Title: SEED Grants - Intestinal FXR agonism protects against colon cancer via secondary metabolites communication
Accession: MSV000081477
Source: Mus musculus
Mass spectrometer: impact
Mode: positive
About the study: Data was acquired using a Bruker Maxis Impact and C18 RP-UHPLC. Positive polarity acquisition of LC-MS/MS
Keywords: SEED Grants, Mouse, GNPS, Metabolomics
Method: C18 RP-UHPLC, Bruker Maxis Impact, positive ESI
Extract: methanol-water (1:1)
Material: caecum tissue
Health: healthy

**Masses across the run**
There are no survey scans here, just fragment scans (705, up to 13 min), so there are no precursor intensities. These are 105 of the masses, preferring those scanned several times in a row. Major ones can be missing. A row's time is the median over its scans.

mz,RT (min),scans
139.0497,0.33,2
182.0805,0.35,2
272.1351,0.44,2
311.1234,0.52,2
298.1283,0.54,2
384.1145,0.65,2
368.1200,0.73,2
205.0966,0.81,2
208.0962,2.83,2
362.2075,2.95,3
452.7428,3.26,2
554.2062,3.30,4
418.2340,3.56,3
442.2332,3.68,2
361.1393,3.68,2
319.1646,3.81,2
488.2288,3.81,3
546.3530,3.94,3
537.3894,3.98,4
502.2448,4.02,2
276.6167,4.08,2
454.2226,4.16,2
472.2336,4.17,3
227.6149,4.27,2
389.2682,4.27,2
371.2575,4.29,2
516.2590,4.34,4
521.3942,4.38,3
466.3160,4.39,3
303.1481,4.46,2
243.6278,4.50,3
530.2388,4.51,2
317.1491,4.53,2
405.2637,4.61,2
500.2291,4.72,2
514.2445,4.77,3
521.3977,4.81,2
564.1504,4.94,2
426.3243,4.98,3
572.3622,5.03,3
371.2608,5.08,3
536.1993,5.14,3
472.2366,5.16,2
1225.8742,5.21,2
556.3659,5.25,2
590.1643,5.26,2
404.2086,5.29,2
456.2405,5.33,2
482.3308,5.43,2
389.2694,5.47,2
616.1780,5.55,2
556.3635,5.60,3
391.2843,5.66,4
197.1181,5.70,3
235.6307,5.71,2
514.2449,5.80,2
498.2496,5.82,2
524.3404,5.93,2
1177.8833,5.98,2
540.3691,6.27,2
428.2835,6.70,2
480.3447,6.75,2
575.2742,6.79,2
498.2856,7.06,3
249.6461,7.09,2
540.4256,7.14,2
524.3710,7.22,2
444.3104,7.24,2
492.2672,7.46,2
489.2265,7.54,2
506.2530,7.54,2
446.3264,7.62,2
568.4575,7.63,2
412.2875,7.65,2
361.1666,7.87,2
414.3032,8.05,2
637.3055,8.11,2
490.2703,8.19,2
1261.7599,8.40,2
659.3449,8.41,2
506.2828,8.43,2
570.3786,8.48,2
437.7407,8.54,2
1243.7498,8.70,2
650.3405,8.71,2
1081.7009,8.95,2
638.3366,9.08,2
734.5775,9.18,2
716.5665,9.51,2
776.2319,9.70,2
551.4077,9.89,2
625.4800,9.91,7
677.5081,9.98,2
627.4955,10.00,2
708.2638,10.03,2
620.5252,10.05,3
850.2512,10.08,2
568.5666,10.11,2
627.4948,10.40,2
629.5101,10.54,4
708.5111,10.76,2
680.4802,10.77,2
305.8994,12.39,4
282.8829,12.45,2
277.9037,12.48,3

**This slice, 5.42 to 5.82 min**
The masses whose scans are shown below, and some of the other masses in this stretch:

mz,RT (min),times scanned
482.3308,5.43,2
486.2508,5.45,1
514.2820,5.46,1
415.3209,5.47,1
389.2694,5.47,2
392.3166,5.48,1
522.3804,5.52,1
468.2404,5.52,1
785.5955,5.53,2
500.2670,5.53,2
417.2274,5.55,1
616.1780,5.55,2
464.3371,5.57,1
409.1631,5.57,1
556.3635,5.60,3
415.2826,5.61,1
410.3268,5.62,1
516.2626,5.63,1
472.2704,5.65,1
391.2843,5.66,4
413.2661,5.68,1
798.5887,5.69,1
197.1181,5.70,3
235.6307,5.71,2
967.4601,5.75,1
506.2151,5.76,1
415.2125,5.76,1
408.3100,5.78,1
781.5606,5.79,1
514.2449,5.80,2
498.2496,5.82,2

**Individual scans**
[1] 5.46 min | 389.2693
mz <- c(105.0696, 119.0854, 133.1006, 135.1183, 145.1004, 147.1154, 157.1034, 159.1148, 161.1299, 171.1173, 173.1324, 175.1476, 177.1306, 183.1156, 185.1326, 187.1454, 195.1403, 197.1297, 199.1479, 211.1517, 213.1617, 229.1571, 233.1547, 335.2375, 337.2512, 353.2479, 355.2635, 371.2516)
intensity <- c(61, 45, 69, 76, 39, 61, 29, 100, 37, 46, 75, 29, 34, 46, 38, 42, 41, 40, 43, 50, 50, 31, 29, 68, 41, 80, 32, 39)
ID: The ion is C24H37O4+. Likely class: Steroids and steroid derivatives.
Peak formulas, by exact mass: 105.0696 C8H9+; 119.0854 C9H11+; 133.1006 C10H13+; 145.1004 C11H13+; 147.1154 C11H15+; 171.1173 C13H15+; 173.1324 C13H17+; 175.1476 C13H19+; 183.1156 C14H15+; 185.1326 C14H17+; 199.1479 C15H19+; 229.1571 C16H21O+; 335.2375 C24H31O+; 353.2479 C24H33O2+

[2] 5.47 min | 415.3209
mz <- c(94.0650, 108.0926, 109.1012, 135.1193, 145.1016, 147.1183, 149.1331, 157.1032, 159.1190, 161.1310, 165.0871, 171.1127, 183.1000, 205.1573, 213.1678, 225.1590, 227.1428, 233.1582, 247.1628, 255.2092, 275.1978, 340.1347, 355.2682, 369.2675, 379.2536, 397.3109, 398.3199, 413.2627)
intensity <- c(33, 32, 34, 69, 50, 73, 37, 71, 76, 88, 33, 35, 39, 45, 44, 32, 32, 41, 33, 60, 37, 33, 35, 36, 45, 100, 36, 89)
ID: The ion is C27H43O3+.

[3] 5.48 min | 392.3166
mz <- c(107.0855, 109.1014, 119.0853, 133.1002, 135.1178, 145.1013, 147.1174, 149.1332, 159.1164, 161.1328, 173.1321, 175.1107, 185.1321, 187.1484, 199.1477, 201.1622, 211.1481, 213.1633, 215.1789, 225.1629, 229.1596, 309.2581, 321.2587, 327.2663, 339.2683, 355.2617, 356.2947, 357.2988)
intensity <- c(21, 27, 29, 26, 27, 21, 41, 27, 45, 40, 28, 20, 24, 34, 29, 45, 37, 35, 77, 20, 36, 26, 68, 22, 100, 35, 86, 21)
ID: Tentatively CC(CCC(N)=O)C1CCC2C3CCC4CC(O)CCC4(C)C3CC(O)C12C or a related isomer (C24H41NO3, [M+H]+). Likely class: Steroids and steroid derivatives.
Chance of each structure for C24H41NO3 [M+H]+: CC(CCC(N)=O)C1CCC2C3CCC4CC(O)CCC4(C)C3CC(O)C12C, p=38%; CC(CCC(N)=O)C1CCC2C3C(O)CC4CC(O)CCC4(C)C3CCC12C, p=11%; other, p=51%
Peak formulas, by exact mass: 107.0855 C8H11+; 109.1014 C8H13+; 119.0853 C9H11+; 133.1002 C10H13+; 145.1013 C11H13+; 159.1164 C12H15+; 161.1328 C12H17+; 173.1321 C13H17+; 175.1107 C12H15O+; 185.1321 C14H17+; 187.1484 C14H19+; 199.1477 C15H19+; 201.1622 C15H21+; 211.1481 C16H19+; 213.1633 C16H21+; 215.1789 C16H23+; 309.2581 C23H33+; 327.2663 C23H35O+; 339.2683 C24H35O+; 356.2947 C24H38NO+

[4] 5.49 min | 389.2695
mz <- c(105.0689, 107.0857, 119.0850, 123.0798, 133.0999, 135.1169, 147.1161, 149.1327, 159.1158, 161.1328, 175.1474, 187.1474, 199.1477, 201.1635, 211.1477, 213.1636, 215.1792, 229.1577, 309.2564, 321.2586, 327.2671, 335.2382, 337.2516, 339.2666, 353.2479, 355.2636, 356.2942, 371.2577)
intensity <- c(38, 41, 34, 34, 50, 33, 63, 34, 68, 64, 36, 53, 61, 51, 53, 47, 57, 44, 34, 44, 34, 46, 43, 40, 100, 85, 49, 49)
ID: The ion is C24H37O4+. Likely class: Steroids and steroid derivatives.
Peak formulas, by exact mass: 105.0689 C8H9+; 107.0857 C8H11+; 119.0850 C9H11+; 123.0798 C8H11O+; 133.0999 C10H13+; 135.1169 C10H15+; 147.1161 C11H15+; 149.1327 C11H17+; 159.1158 C12H15+; 161.1328 C12H17+; 175.1474 C13H19+; 187.1474 C14H19+; 199.1477 C15H19+; 201.1635 C15H21+; 211.1477 C16H19+; 213.1636 C16H21+; 215.1792 C16H23+; 229.1577 C16H21O+; 309.2564 C23H33+; 327.2671 C23H35O+; 353.2479 C24H33O2+; 371.2577 C24H35O3+

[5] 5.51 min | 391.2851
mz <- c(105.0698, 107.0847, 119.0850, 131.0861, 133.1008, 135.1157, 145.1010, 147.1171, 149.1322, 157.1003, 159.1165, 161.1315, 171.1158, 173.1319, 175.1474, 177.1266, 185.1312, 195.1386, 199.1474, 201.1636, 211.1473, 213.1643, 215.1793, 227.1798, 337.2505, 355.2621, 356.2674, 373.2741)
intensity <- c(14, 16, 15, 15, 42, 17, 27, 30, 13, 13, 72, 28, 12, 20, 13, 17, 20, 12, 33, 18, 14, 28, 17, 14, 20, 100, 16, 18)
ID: Likely formula C24H38O4 ([M+H]+, ion C24H39O4+). Likely class: Steroids and steroid derivatives.
Chance of each structure for C24H38O4 [M+H]+: CC(CCC(=O)O)C1CCC2C3CC(=O)C4CC(O)CCC4(C)C3CCC12C, p=9%; 3beta,7beta-Dihydroxychol-5-en-24-oic Acid, CC(CCC(=O)O)C1CCC2C3C(O)C=C4CC(O)CCC4(C)C3CCC12C, p=5%; other, p=86%
Peak formulas, by exact mass: 105.0698 C8H9+; 107.0847 C8H11+; 119.0850 C9H11+; 131.0861 C10H11+; 133.1008 C10H13+; 135.1157 C10H15+; 145.1010 C11H13+; 147.1171 C11H15+; 149.1322 C11H17+; 157.1003 C12H13+; 159.1165 C12H15+; 161.1315 C12H17+; 171.1158 C13H15+; 173.1319 C13H17+; 175.1474 C13H19+; 177.1266 C12H17O+; 185.1312 C14H17+; 199.1474 C15H19+; 201.1636 C15H21+; 211.1473 C16H19+; 213.1643 C16H21+; 215.1793 C16H23+; 227.1798 C17H23+; 337.2505 C24H33O+; 355.2621 C24H35O2+; 373.2741 C24H37O3+

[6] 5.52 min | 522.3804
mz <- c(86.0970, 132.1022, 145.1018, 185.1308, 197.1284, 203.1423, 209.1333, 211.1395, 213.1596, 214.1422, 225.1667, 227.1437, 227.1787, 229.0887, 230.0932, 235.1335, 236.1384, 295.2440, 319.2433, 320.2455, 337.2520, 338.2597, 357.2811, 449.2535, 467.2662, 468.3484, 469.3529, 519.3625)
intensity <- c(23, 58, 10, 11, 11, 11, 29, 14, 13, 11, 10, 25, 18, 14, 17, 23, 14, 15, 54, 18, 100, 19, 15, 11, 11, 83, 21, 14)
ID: The ion is C30H52NO6+. A better scan would help confirm this.

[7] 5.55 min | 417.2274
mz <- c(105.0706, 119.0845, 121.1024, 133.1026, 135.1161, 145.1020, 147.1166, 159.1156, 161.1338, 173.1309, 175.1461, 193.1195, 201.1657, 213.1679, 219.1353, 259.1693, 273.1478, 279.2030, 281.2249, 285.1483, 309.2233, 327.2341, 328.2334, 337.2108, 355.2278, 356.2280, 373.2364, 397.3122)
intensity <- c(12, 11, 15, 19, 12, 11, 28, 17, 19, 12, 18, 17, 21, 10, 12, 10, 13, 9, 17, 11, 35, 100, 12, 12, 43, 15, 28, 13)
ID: Ion formula probably C24H33O6+.

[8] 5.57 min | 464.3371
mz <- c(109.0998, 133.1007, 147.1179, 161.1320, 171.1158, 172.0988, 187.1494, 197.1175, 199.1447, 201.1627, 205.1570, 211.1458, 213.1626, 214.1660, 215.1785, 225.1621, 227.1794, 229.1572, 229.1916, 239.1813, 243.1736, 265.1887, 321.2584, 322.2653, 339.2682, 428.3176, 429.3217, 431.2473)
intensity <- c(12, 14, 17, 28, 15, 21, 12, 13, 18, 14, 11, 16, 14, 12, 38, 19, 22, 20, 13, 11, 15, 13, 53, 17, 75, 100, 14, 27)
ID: The ion is C27H46NO5+. Likely class: Steroids and steroid derivatives.
Peak formulas, by exact mass: 133.1007 C10H13+; 161.1320 C12H17+; 171.1158 C13H15+; 197.1175 C11H17O3+; 201.1627 C15H21+; 205.1570 C14H21O+; 213.1626 C16H21+; 215.1785 C16H23+; 225.1621 C17H21+; 227.1794 C17H23+; 229.1572 C16H21O+; 243.1736 C17H23O+; 321.2584 C24H33+; 322.2653 C24H34+•; 339.2682 C24H35O+

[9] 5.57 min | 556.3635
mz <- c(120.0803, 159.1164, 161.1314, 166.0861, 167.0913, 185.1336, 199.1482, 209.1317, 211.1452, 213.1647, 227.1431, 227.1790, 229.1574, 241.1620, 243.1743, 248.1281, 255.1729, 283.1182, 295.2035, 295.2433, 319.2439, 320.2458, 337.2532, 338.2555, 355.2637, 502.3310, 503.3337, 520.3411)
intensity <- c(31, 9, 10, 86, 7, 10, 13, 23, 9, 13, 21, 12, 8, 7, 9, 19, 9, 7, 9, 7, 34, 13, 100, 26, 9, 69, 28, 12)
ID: Phe-CA, C33H49NO6, [M+H]+, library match (level 2). SMILES CC(CCC(=O)NC(Cc1ccccc1)C(=O)O)C1CCC2C3C(O)CC4CC(O)CCC4(C)C3CC(O)C12C No standard was run, so an isomer is possible.
Peak formulas, by exact mass: 120.0803 C8H10N+ phenylalanine immonium; 159.1164 C12H15+; 161.1314 C12H17+; 166.0861 C9H12NO2+ (*NC(Cc1ccccc1)C(=O)O); 199.1482 C15H19+; 209.1317 C16H17+; 227.1431 C16H19O+; 227.1790 C17H23+; 229.1574 C16H21O+; 243.1743 C17H23O+; 248.1281 C14H18NO3+ (*C(C)CCC(=O)NC(Cc1ccccc1)C(=O)O); 255.1729 C18H23O+; 295.2035 C21H27O+; 337.2532 C24H33O+; 355.2637 C24H35O2+; 502.3310 C33H44NO3+; 520.3411 C33H46NO4+

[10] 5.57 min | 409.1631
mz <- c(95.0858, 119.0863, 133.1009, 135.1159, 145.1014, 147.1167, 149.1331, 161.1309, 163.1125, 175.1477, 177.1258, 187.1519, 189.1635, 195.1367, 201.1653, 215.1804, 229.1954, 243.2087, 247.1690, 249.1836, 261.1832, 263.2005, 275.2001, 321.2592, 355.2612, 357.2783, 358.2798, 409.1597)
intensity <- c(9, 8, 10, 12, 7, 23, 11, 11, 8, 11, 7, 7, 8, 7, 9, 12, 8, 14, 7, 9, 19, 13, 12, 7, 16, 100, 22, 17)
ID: Ion formula probably C22H26NaO6+. A better scan would help confirm this. Some main peaks are unassigned, so the spectrum may be mixed.

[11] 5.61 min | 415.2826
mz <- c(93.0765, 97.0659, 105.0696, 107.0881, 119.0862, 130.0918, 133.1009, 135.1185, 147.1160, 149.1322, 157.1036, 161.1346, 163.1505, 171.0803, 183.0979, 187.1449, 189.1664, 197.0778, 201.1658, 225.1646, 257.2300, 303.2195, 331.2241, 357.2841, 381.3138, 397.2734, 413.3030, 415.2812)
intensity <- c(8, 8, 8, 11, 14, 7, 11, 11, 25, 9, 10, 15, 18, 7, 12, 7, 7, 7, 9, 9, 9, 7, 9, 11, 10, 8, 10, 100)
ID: Likely ChenoDeoxyCholic acid, CC(CCC(=O)O)C1CCC2C3C(O)CC4CC(O)CCC4(C)C3CCC12C or a close isomer (C24H40O4, [M+Na]+).

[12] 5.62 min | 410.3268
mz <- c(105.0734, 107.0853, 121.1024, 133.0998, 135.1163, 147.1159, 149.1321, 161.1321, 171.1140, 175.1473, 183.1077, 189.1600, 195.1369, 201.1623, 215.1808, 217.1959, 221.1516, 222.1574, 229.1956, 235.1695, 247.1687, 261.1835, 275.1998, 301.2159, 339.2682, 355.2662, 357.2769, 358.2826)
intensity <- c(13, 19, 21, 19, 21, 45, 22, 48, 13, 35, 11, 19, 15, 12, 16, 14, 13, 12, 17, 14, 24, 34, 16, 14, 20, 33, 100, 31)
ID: Comes out with scan 11, and the two masses fit one molecule, C24H40O4, as [M+Na]+ there and [M+NH4]+ here. Without that clue: Likely Deoxycholic acid, CC(CCC(=O)O)C1CCC2C3CCC4CC(O)CCC4(C)C3CC(O)C12C or a close isomer (C24H40O4, [M+NH4]+). Likely class: Steroids and steroid derivatives.
Chance of each structure for C24H40O4 [M+NH4]+: Deoxycholic acid, CC(CCC(=O)O)C1CCC2C3CCC4CC(O)CCC4(C)C3CC(O)C12C, p=39%; Hyodeoxycholic acid, CC(CCC(=O)O)C1CCC2C3CC(O)C4CC(O)CCC4(C)C3CCC12C, p=8%; ChenoDeoxyCholic acid, CC(CCC(=O)O)C1CCC2C3C(O)CC4CC(O)CCC4(C)C3CCC12C, p=8%; CC(CCC(=O)O)C1CCC2C3CCC4CC(O)CCC4(C)C3C(O)CC12C, p=4%; 11beta,12beta-Dihydroxy-5beta-cholan-24-oic Acid, CC(CCC(=O)O)C1CCC2C3CCC4CCCCC4(C)C3C(O)C(O)C12C, p=4%; other, p=37%
Peak formulas, by exact mass: 107.0853 C8H11+; 133.0998 C10H13+; 135.1163 C10H15+; 147.1159 C11H15+; 149.1321 C11H17+; 161.1321 C12H17+; 175.1473 C13H19+; 195.1369 C12H19O2+; 201.1623 C15H21+; 221.1516 C14H21O2+; 235.1695 C15H23O2+; 339.2682 C24H35O+; 357.2769 C24H37O2+

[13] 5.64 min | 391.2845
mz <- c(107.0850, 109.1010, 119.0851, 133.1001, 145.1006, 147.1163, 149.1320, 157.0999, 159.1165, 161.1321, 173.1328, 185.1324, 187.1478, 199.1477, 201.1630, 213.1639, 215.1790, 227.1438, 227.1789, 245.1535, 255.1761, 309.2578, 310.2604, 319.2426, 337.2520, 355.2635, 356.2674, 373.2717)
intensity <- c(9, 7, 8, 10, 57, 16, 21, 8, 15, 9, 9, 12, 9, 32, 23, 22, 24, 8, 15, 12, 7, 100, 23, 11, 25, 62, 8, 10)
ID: C24H38O4, seen as [M+H]+. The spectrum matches 12-Ketolithocholic acid, C1(C(C)CCC(=O)O)CCC2C3CCC4CC(O)CCC4(C)C3CC(=O)C12C (MSI level 2). Compound class: Lipids and lipid-like molecules > Steroids and steroid derivatives.
Peak formulas, by exact mass: 107.0850 C8H11+; 109.1010 C8H13+; 119.0851 C9H11+; 133.1001 C10H13+; 145.1006 C11H13+; 147.1163 C11H15+; 149.1320 C11H17+; 157.0999 C12H13+; 159.1165 C12H15+; 161.1321 C12H17+; 173.1328 C13H17+; 185.1324 C14H17+; 187.1478 C14H19+; 199.1477 C15H19+; 201.1630 C15H21+; 213.1639 C16H21+; 215.1790 C16H23+; 227.1789 C17H23+; 245.1535 C16H21O2+; 309.2578 C23H33+; 319.2426 C24H31+; 337.2520 C24H33O+; 355.2635 C24H35O2+; 373.2717 C24H37O3+

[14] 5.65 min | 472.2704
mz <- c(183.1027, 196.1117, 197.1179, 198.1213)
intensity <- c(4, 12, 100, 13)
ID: Ion formula probably C27H38NO6+. A better scan would help confirm this.

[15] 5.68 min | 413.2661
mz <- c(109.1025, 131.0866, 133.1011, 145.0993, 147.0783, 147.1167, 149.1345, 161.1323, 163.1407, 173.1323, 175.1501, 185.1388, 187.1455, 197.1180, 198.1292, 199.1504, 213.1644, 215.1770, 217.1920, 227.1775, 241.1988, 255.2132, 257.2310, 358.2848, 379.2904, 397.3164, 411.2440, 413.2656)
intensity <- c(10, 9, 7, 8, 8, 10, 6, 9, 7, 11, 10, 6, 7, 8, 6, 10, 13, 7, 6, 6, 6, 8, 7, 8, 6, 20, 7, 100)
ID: Comes out with scan 13, and the two masses fit one molecule, C24H38O4, as [M+H]+ there and [M+Na]+ here. So this ion is probably C24H38NaO4+.

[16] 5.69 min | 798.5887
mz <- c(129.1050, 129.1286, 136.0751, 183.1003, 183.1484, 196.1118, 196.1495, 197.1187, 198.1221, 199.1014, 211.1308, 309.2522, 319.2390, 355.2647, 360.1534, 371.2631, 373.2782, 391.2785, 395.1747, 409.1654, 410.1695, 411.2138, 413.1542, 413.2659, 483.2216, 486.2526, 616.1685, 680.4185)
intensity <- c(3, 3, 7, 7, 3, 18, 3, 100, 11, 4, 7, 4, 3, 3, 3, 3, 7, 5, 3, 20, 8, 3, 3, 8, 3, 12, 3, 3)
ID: Ion formula probably C48H80NO8+. This ion alone may not settle the call.
Peak formulas, by exact mass: 136.0751 C8H10NO+; 183.1003 C10H15O3+; 196.1118 C14H14N+; 197.1187 C14H15N+•; 413.2659 C26H37O4+

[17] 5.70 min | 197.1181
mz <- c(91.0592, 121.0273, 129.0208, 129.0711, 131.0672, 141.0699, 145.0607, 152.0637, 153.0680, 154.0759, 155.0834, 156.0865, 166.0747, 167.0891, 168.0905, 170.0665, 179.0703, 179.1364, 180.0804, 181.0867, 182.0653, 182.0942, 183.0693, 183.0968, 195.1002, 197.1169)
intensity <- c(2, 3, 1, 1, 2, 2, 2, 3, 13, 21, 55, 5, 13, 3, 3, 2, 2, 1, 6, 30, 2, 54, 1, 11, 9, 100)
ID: The ion is C11H17O3+. May be an in-source fragment.

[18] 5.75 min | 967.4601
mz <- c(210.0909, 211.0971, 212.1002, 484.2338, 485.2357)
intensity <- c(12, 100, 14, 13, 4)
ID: Ion formula probably C56H59N10O6+. This ion alone may not settle the call.
Peak formulas, by exact mass: 210.0909 C14H12NO+

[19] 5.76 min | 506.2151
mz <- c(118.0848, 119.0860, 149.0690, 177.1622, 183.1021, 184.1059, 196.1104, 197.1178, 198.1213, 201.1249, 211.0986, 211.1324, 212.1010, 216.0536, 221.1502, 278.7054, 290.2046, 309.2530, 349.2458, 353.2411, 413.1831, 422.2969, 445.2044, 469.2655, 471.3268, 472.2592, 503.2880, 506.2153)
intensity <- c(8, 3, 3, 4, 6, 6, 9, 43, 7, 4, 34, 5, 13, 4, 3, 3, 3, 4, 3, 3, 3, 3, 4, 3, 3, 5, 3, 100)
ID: Likely formula C28H29N5O3 ([M+Na]+, ion C28H29N5NaO3+). This ion alone may not settle the call.
Peak formulas, by exact mass: 177.1622 C13H21+; 183.1021 C11H14NNa+•; 184.1059 C6H15N3NaO2+; 196.1104 C14H14N+; 197.1178 C11H17O3+; 201.1249 C12H18NaO+; 211.0986 C14H13NO+•; 211.1324 C12H19O3+; 506.2153 C28H29N5NaO3+ precursor

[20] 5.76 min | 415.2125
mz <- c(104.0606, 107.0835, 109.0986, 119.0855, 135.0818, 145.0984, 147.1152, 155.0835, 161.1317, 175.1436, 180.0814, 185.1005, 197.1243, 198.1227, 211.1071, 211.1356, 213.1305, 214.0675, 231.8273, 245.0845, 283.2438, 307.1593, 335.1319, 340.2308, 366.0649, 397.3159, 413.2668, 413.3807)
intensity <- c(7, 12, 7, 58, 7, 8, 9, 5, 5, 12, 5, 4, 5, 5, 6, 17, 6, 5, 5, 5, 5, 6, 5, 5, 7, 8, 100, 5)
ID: The ion is C24H31O6+. A better scan would help confirm this. Some main peaks are unassigned, so the spectrum may be mixed.

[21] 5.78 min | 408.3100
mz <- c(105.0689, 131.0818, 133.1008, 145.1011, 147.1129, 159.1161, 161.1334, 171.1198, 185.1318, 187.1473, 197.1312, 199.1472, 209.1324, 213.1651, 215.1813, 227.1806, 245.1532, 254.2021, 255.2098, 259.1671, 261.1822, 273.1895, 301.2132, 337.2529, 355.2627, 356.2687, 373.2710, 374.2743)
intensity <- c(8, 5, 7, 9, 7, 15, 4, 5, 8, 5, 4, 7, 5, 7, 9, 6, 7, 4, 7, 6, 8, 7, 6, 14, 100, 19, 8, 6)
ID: Tentatively 7alpha-hydroxy-3-oxo-5beta-cholan-24-oate, CC(CCC(=O)O)C1CCC2C3C(O)CC4CC(=O)CCC4(C)C3CCC12C or a related isomer (C24H38O4, [M+NH4]+). Likely class: Steroids and steroid derivatives.
Peak formulas, by exact mass: 105.0689 C8H9+; 133.1008 C10H13+; 145.1011 C11H13+; 159.1161 C12H15+; 185.1318 C14H17+; 187.1473 C14H19+; 197.1312 C15H17+; 199.1472 C15H19+; 209.1324 C16H17+; 337.2529 C24H33O+; 355.2627 C24H35O2+; 373.2710 C24H37O3+

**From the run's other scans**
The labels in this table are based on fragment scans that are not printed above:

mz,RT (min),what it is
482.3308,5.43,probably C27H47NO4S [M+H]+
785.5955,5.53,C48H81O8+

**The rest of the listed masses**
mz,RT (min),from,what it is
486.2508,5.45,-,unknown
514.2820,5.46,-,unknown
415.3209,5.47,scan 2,probably C27H43O3+
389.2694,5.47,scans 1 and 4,C24H37O4+
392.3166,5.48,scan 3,"tentatively CC(CCC(N)=O)C1CCC2C3CCC4CC(O)CCC4(C)C3CC(O)C12C or an isomer, C24H41NO3 [M+H]+"
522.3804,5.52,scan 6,probably C30H52NO6+
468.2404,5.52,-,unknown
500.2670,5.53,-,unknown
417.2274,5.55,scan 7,tentatively C24H33O6+
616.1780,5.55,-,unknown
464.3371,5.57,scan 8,C27H46NO5+
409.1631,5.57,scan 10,tentatively C22H26NaO6+ (the spectrum may be mixed)
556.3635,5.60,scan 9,"putatively Phe-CA, C33H49NO6 [M+H]+"
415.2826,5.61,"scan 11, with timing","likely ChenoDeoxyCholic acid or an isomer, C24H40O4 [M+Na]+, though it may just be [M+Na]+ of the molecule that gives 410.3268 (likely Deoxycholic acid or an isomer)"
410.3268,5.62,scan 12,"likely Deoxycholic acid or an isomer, C24H40O4 [M+NH4]+"
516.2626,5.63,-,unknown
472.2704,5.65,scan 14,tentatively C27H38NO6+
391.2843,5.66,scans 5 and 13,"putatively 12-Ketolithocholic acid, C24H38O4 [M+H]+"
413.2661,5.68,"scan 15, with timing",probably [M+Na]+ of the molecule that gives 391.2843 (putatively 12-Ketolithocholic acid)
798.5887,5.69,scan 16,tentatively C48H80NO8+
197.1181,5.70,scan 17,probably C11H17O3+
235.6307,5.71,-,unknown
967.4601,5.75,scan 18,tentatively C56H59N10O6+
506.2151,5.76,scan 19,probably C28H29N5O3 [M+Na]+
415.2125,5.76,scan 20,probably C24H31O6+ (the spectrum may be mixed)
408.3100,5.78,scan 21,"tentatively 7alpha-hydroxy-3-oxo-5beta-cholan-24-oate or an isomer, C24H38O4 [M+NH4]+"
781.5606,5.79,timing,probably [2M+H]+ of the molecule that gives 408.3100 (tentatively 7alpha-hydroxy-3-oxo-5beta-cholan-24-oate or an isomer)
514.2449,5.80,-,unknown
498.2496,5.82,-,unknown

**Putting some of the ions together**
- At 5.66 min, 2 masses probably come from one molecule, putatively 12-Ketolithocholic acid (C24H38O4): 391.2843 [M+H]+ and 413.2661 [M+Na]+.
- At 5.78 min, 2 masses probably come from one molecule, tentatively 7alpha-hydroxy-3-oxo-5beta-cholan-24-oate or an isomer (C24H38O4): 408.3100 [M+NH4]+ and 781.5606 [2M+H]+.